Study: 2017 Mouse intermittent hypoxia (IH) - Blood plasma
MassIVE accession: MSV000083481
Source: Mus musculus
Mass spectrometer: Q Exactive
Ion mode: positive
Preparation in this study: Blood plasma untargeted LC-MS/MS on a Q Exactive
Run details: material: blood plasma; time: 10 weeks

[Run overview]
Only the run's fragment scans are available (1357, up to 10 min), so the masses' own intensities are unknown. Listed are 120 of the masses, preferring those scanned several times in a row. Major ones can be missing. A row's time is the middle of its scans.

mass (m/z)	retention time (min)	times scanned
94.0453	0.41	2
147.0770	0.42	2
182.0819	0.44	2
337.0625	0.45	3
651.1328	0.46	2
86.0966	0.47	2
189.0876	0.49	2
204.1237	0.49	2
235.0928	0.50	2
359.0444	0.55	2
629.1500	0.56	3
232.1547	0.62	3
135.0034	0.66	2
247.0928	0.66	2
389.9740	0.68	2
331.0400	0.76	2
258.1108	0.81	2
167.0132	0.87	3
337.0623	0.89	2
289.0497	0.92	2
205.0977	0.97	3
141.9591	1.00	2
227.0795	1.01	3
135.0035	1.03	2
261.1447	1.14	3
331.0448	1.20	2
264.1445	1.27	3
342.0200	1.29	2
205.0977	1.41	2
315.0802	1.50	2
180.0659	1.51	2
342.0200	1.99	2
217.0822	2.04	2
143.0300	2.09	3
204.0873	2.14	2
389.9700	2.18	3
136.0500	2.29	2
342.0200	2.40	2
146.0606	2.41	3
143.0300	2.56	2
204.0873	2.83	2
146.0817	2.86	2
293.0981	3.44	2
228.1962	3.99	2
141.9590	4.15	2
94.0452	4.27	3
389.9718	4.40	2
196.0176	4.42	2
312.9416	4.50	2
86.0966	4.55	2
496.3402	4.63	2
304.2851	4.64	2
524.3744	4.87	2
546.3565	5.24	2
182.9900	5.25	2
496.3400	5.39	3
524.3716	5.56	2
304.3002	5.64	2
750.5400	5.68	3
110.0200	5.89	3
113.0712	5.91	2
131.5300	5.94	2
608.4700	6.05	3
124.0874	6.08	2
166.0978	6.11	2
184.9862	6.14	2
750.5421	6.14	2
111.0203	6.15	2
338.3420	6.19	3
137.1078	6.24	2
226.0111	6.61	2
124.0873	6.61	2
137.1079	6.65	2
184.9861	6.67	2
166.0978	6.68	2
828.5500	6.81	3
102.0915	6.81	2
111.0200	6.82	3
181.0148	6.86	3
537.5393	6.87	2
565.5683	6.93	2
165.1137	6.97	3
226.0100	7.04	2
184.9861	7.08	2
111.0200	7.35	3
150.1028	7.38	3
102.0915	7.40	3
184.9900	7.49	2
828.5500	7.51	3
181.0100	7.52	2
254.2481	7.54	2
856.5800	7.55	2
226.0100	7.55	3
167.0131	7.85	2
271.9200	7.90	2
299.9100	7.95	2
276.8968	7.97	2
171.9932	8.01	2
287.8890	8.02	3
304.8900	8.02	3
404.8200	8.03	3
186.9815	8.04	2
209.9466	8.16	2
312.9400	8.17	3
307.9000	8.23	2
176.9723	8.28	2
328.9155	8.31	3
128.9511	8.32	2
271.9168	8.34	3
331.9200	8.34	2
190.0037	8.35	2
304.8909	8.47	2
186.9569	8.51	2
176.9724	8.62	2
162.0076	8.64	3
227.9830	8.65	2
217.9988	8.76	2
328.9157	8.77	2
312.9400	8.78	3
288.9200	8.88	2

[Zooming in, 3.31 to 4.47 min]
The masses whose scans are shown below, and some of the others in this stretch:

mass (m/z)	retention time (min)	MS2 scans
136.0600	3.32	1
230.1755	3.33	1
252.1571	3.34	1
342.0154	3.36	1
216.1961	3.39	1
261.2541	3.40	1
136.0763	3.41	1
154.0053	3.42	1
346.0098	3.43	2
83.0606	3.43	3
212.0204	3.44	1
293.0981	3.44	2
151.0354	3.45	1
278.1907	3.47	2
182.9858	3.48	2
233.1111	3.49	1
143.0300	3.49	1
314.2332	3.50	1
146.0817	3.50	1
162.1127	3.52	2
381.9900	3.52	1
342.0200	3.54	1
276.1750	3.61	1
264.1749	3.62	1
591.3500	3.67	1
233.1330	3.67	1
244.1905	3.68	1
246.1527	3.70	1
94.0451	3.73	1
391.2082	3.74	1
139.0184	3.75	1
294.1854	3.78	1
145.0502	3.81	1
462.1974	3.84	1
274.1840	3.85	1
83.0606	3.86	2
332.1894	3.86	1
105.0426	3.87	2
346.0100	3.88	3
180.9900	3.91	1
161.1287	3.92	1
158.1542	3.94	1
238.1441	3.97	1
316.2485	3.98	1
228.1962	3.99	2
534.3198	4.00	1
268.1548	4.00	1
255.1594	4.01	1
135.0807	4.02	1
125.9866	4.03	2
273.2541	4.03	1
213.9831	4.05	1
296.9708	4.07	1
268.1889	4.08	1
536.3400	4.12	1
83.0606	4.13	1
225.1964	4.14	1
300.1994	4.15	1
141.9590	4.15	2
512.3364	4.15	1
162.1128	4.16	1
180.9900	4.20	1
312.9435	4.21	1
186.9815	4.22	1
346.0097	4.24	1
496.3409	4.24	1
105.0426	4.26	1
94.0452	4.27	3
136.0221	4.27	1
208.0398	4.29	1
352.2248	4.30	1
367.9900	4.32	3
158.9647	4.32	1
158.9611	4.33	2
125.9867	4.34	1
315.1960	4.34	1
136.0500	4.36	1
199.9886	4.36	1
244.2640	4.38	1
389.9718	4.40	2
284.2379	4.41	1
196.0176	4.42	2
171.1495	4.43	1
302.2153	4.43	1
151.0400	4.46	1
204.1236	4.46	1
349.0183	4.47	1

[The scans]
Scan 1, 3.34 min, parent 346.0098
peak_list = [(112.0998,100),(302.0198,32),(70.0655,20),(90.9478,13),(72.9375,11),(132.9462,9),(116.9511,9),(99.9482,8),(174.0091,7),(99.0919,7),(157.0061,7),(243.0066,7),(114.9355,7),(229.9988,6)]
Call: Probably not a sample metabolite as such: iron adduct ion, FeC10H14N2O8+.

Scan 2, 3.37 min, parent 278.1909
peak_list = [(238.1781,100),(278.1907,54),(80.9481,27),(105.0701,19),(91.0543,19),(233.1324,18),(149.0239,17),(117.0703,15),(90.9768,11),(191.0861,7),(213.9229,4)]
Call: The ion is C20H24N+. Much of the strong signal is not assigned to this ion.

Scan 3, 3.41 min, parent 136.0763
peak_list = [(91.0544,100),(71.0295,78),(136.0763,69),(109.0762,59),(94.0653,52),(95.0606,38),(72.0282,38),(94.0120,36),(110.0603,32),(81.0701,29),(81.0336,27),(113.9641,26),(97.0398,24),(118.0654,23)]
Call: The ion is C8H10NO+.

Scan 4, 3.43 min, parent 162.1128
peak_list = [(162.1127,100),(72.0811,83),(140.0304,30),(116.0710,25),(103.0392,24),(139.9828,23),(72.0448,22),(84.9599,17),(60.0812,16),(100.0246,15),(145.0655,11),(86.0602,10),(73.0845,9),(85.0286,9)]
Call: Neutral losses: C2H6O to 116.0710, C3H9N to 103.0392. Small ions: 116.0710 C5H10NO2+, 103.0392 C4H7O3+, 86.0602 C4H8NO+, 72.0811 C4H10N+, 72.0448 C3H6NO+, 60.0812 C3H10N+.

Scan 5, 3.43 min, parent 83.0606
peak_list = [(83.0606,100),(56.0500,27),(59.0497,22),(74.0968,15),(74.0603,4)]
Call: [M+H]+ of C4H6N2; best candidate, uncertain: Fomepizole, Cc1cn[nH]c1.

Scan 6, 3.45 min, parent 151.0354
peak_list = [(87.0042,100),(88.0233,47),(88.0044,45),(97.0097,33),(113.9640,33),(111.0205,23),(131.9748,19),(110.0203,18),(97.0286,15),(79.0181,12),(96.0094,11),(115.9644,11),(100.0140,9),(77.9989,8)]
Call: Small ions: 97.0286 C5H5O2+.

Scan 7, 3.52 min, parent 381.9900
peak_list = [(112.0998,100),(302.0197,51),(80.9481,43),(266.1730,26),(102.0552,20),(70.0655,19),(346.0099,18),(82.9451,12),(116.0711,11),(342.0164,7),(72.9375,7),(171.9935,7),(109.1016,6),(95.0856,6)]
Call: Probably not a sample metabolite as such: iron adduct ion, FeC13H12NO9+.

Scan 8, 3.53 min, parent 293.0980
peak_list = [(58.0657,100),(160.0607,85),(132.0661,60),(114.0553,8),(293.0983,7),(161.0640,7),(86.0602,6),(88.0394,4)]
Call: Likely EDTA, O=C(O)CN(CCN(CC(=O)O)CC(=O)O)CC(=O)O (C10H16N2O8, [M+H]+). Likely class: Carboxylic acids and derivatives.
Candidates for C10H16N2O8 [M+H]+, with the chance of each: EDTA, O=C(O)CN(CCN(CC(=O)O)CC(=O)O)CC(=O)O, p=0.83; none of these, p=0.17
Peak assignments: 58.0657 = C3H8N+; 86.0602 = C4H8NO+; 88.0394 = C3H6NO2+; 114.0553 = C5H8NO2+ loss of C5H9NO6; 132.0661 = C5H10NO3+ loss of C5H7NO5; 160.0607 = C6H10NO4+ from *CCN(CC(=O)O)CC(=O)O; 293.0983 = C10H17N2O8+ (precursor)

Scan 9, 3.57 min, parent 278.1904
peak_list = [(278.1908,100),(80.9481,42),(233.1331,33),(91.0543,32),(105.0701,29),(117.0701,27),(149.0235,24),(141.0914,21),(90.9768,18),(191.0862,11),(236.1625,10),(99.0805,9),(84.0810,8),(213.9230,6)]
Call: The ion is C20H24N+.
Peak assignments: 84.0810 = C5H10N+ loss of C15H14; 91.0543 = C7H7+ loss of C13H17N; 105.0701 = C8H9+ loss of C12H15N; 117.0701 = C9H9+ loss of C11H15N; 191.0862 = C15H11+ loss of C5H13N; 233.1331 = C18H17+ loss of C2H7N; 278.1908 = C20H24N+ (precursor)

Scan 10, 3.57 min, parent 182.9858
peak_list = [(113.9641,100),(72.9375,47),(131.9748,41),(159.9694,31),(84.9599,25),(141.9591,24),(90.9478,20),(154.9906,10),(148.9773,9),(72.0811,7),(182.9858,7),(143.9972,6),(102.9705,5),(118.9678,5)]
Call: Likely inorganic or metal-containing ion.

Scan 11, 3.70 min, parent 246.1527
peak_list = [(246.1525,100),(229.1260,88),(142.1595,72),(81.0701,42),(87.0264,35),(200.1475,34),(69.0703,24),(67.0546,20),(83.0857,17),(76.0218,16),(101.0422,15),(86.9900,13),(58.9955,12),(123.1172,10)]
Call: Likely 2-octyl-1,3-thiazolidine-4-carboxylic acid, CCCCCCCCC1NC(C(=O)O)CS1 (C12H23NO2S, [M+H]+). Likely class: Carboxylic acids and derivatives.
Candidates for C12H23NO2S [M+H]+, with the chance of each: 2-octyl-1,3-thiazolidine-4-carboxylic acid, CCCCCCCCC1NC(C(=O)O)CS1, p=0.70; none of these, p=0.30
Peak assignments: 58.9955 = C2H3S+ loss of C10H21NO2; 67.0546 = C5H7+ loss of C7H17NO2S; 69.0703 = C5H9+ loss of C7H15NO2S; 76.0218 = C2H6NS+ loss of C10H18O2; 81.0701 = C6H9+ loss of C6H15NO2S; 83.0857 = C6H11+ loss of C6H13NO2S; 86.9900 = C3H3OS+ loss of C9H21NO; 87.0264 = C4H7S+ loss of C8H17NO2; 101.0422 = C5H9S+ loss of C7H15NO2; 123.1172 = C9H15+ loss of C3H9NO2S; 142.1595 = C9H20N+ loss of C3H4O2S; 200.1475 = C11H22NS+ loss of CH2O2; 229.1260 = C12H21O2S+ loss of NH3; 246.1525 = C12H24NO2S+ (precursor)

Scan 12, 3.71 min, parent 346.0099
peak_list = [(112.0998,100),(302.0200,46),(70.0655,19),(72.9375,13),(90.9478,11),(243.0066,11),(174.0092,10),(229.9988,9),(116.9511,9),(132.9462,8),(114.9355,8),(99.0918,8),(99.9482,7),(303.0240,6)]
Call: Probably not a sample metabolite as such: iron adduct ion, FeC10H14N2O8+.

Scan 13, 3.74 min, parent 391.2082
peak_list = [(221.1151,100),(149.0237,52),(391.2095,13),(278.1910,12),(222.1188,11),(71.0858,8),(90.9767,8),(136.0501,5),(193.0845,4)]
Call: Likely formula C20H32O6 ([M+Na]+, ion C20H32NaO6+).
Peak assignments: 71.0858 = C5H11+; 149.0237 = C8H5O3+; 193.0845 = C9H14NaO3+ loss of C11H18O3; 221.1151 = C11H18NaO3+ loss of C9H14O3; 391.2095 = C20H32NaO6+ (precursor)

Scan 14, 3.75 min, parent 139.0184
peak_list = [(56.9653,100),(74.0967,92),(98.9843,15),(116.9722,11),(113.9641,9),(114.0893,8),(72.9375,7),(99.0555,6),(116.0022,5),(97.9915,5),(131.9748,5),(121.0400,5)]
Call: No annotation.

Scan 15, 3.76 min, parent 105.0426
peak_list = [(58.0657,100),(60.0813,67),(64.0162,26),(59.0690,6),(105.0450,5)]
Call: The ion is C4H6N2Na+. Another ion of the same compound would help confirm this.

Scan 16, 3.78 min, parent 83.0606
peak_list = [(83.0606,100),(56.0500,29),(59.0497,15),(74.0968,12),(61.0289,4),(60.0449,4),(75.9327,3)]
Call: [M+H]+ of C4H6N2; best candidate, uncertain: Fomepizole, Cc1cn[nH]c1.

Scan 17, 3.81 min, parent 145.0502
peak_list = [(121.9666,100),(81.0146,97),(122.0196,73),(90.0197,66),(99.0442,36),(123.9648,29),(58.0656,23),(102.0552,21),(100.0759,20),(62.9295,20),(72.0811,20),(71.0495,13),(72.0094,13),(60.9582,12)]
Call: The ion is C6H9O4+. Much of the strong signal is not assigned to this ion.

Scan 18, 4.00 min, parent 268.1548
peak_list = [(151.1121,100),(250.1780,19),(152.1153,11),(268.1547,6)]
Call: Ranked ion formulas (unconfirmed): C14H22NO4+ 0.31.

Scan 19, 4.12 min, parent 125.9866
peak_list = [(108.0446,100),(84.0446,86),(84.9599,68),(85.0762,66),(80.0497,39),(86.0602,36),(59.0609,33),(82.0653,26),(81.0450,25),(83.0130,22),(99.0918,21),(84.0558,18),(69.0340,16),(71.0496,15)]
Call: Unknown.

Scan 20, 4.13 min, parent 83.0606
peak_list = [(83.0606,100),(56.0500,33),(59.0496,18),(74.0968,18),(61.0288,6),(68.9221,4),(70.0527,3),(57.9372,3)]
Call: [M+H]+ of C4H6N2; best candidate, uncertain: Fomepizole, Cc1cn[nH]c1.

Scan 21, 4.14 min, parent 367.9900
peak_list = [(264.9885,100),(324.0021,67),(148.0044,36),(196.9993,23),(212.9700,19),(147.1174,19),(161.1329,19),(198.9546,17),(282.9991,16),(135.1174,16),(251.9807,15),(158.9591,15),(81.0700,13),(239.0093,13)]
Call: Probably not a sample metabolite as such: iron adduct ion, FeC9H14NO11+. A better scan would help confirm this.

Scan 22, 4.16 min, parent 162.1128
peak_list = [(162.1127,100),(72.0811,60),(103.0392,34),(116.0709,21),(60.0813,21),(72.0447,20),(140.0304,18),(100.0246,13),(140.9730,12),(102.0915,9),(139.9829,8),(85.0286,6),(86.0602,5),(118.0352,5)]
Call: Ranked ion formulas (unconfirmed): C7H16NO3+ 0.53. Under C7H16NO3+: assigned ions: 116.0709 C5H10NO2+, 103.0392 C4H7O3+, 102.0915 C5H12NO+, 86.0602 C4H8NO+, 85.0286 C4H5O2+, 72.0811 C4H10N+, 72.0447 C3H6NO+, 60.0813 C3H10N+. Neutral losses: C2H6O to 116.0709, C3H9N to 103.0392, C2H4O2 to 102.0915.

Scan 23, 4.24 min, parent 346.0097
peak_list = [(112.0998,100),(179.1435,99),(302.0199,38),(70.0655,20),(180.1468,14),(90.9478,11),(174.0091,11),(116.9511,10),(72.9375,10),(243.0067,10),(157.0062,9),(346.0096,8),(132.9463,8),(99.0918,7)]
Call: Probably not a sample metabolite as such: iron adduct ion, FeC10H14N2O8+.

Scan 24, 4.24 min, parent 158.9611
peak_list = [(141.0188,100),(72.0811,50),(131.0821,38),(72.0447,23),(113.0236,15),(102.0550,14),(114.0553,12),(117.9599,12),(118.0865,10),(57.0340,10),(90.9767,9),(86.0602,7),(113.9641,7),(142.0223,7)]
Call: No annotation.

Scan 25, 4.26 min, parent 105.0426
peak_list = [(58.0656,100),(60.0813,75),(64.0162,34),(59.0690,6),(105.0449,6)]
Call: The ion is C4H6N2Na+. Another ion of the same compound would help confirm this.

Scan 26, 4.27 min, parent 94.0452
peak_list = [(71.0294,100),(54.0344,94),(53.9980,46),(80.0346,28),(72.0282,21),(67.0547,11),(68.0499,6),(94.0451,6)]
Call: No annotation.

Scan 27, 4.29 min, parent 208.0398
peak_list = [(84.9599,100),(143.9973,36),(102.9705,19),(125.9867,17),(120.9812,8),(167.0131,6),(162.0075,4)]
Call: Probably not a sample metabolite as such: calcium adduct ion, CaC7H10N3O2+.

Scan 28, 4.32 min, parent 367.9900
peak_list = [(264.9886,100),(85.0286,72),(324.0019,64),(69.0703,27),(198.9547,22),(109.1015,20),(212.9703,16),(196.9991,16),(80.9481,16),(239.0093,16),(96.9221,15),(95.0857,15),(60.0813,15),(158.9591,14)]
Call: Probably not a sample metabolite as such: iron adduct ion, FeC9H14NO11+. A better scan would help confirm this.

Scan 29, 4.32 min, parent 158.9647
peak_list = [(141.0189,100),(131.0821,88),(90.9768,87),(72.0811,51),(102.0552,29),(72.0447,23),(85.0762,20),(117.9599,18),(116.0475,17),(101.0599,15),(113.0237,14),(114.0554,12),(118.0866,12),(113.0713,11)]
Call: Not annotated.

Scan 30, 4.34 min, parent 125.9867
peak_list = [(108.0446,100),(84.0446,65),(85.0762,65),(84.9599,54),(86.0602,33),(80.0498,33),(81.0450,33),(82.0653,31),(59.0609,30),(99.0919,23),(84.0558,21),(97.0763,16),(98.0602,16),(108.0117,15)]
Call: No annotation.

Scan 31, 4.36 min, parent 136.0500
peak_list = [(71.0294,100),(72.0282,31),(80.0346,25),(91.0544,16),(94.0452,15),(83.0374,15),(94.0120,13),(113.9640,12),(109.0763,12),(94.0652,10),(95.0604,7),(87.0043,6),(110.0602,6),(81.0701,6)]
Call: Small ions: 81.0701 C6H9+.

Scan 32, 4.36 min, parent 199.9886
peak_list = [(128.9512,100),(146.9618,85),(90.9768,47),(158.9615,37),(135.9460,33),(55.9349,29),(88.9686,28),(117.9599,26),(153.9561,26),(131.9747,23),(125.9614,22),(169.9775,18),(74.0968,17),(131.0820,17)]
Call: Likely inorganic or metal-containing ion.

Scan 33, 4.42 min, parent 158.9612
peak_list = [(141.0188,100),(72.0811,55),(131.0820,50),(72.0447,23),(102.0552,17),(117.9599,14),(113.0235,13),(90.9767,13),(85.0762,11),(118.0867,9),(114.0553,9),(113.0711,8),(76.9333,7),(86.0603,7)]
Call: Unknown.

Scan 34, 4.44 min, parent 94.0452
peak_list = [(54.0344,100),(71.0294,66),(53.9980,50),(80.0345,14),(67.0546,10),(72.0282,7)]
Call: Not annotated.

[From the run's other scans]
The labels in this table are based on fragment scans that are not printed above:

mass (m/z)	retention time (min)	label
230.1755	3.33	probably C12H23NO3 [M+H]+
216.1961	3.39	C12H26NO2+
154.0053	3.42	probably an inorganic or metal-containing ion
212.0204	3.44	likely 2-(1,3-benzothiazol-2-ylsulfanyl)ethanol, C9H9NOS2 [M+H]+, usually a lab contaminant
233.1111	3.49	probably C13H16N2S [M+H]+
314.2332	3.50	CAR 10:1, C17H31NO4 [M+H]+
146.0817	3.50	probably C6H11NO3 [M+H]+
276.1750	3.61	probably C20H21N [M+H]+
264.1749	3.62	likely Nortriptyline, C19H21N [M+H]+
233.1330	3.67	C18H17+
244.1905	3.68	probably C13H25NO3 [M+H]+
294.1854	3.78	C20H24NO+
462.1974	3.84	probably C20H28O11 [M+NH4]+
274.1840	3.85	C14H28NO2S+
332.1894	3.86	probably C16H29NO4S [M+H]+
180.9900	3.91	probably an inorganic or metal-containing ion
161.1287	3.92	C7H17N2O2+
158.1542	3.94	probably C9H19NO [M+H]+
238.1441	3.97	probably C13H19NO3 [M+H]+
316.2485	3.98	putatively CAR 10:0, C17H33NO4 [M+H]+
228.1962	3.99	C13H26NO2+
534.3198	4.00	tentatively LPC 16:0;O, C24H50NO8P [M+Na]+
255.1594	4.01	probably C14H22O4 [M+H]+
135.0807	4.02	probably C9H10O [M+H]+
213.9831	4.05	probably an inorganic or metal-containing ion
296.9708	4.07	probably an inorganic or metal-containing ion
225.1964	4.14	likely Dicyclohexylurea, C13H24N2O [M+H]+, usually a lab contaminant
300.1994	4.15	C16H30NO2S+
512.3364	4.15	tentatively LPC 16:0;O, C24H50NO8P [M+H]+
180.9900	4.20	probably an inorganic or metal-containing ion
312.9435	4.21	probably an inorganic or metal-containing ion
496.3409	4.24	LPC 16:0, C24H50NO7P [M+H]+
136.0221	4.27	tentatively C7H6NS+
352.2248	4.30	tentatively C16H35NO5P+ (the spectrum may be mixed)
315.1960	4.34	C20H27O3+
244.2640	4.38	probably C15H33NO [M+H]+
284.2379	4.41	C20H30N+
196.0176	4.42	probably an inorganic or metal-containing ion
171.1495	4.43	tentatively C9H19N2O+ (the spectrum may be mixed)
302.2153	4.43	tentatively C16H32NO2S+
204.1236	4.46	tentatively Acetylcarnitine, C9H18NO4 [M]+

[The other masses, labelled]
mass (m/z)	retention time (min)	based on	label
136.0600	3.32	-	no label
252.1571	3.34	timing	probably [M+Na]+ of the molecule that gives 230.1755 (C12H23NO3)
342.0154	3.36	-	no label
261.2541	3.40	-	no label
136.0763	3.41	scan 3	probably C8H10NO+
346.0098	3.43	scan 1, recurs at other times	probably an iron adduct ion (perhaps background, or a peak's tail)
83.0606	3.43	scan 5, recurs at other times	tentatively Fomepizole, C4H6N2 [M+H]+ (perhaps background, or a peak's tail)
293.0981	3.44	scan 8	likely EDTA, C10H16N2O8 [M+H]+, usually a lab contaminant
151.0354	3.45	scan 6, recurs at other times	no label (perhaps background, or a peak's tail)
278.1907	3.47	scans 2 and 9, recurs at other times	probably C20H24N+ (the spectrum may be mixed) (perhaps background, or a peak's tail)
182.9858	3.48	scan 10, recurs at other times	probably an inorganic or metal-containing ion (perhaps background, or a peak's tail)
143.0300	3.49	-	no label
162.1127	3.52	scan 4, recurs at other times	no label (perhaps background, or a peak's tail)
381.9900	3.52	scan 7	probably an iron adduct ion
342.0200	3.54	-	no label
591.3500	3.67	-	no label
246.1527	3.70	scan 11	likely 2-octyl-1,3-thiazolidine-4-carboxylic acid, C12H23NO2S [M+H]+
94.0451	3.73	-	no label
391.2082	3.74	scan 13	probably C20H32O6 [M+Na]+
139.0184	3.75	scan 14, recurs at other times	no label (perhaps background, or a peak's tail)
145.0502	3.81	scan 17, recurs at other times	probably C6H9O4+ (the spectrum may be mixed) (perhaps background, or a peak's tail)
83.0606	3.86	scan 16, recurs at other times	tentatively Fomepizole, C4H6N2 [M+H]+ (perhaps background, or a peak's tail)
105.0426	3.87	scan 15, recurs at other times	probably C4H6N2Na+ (perhaps background, or a peak's tail)
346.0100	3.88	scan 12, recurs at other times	probably an iron adduct ion (perhaps background, or a peak's tail)
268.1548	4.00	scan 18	no label
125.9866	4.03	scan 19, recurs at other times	no label (perhaps background, or a peak's tail)
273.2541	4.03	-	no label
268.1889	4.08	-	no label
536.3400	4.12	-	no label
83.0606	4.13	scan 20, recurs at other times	tentatively Fomepizole, C4H6N2 [M+H]+ (perhaps background, or a peak's tail)
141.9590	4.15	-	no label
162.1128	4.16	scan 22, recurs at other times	no label (perhaps background, or a peak's tail)
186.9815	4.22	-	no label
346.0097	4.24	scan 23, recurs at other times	probably an iron adduct ion (perhaps background, or a peak's tail)
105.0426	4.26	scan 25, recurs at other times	probably C4H6N2Na+ (perhaps background, or a peak's tail)
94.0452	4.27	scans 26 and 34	no label
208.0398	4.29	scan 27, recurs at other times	probably a calcium adduct ion (perhaps background, or a peak's tail)
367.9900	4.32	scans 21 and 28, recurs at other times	probably an iron adduct ion (perhaps background, or a peak's tail)
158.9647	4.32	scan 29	no label
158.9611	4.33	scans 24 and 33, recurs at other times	no label (perhaps background, or a peak's tail)
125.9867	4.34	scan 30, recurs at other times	no label (perhaps background, or a peak's tail)
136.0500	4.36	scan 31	no label
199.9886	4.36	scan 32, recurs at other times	probably an inorganic or metal-containing ion (perhaps background, or a peak's tail)
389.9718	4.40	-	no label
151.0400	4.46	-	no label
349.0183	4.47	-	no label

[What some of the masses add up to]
- At 3.33 min, 2 masses probably come from one molecule, C12H23NO3: 230.1755 [M+H]+ and 252.1571 [M+Na]+.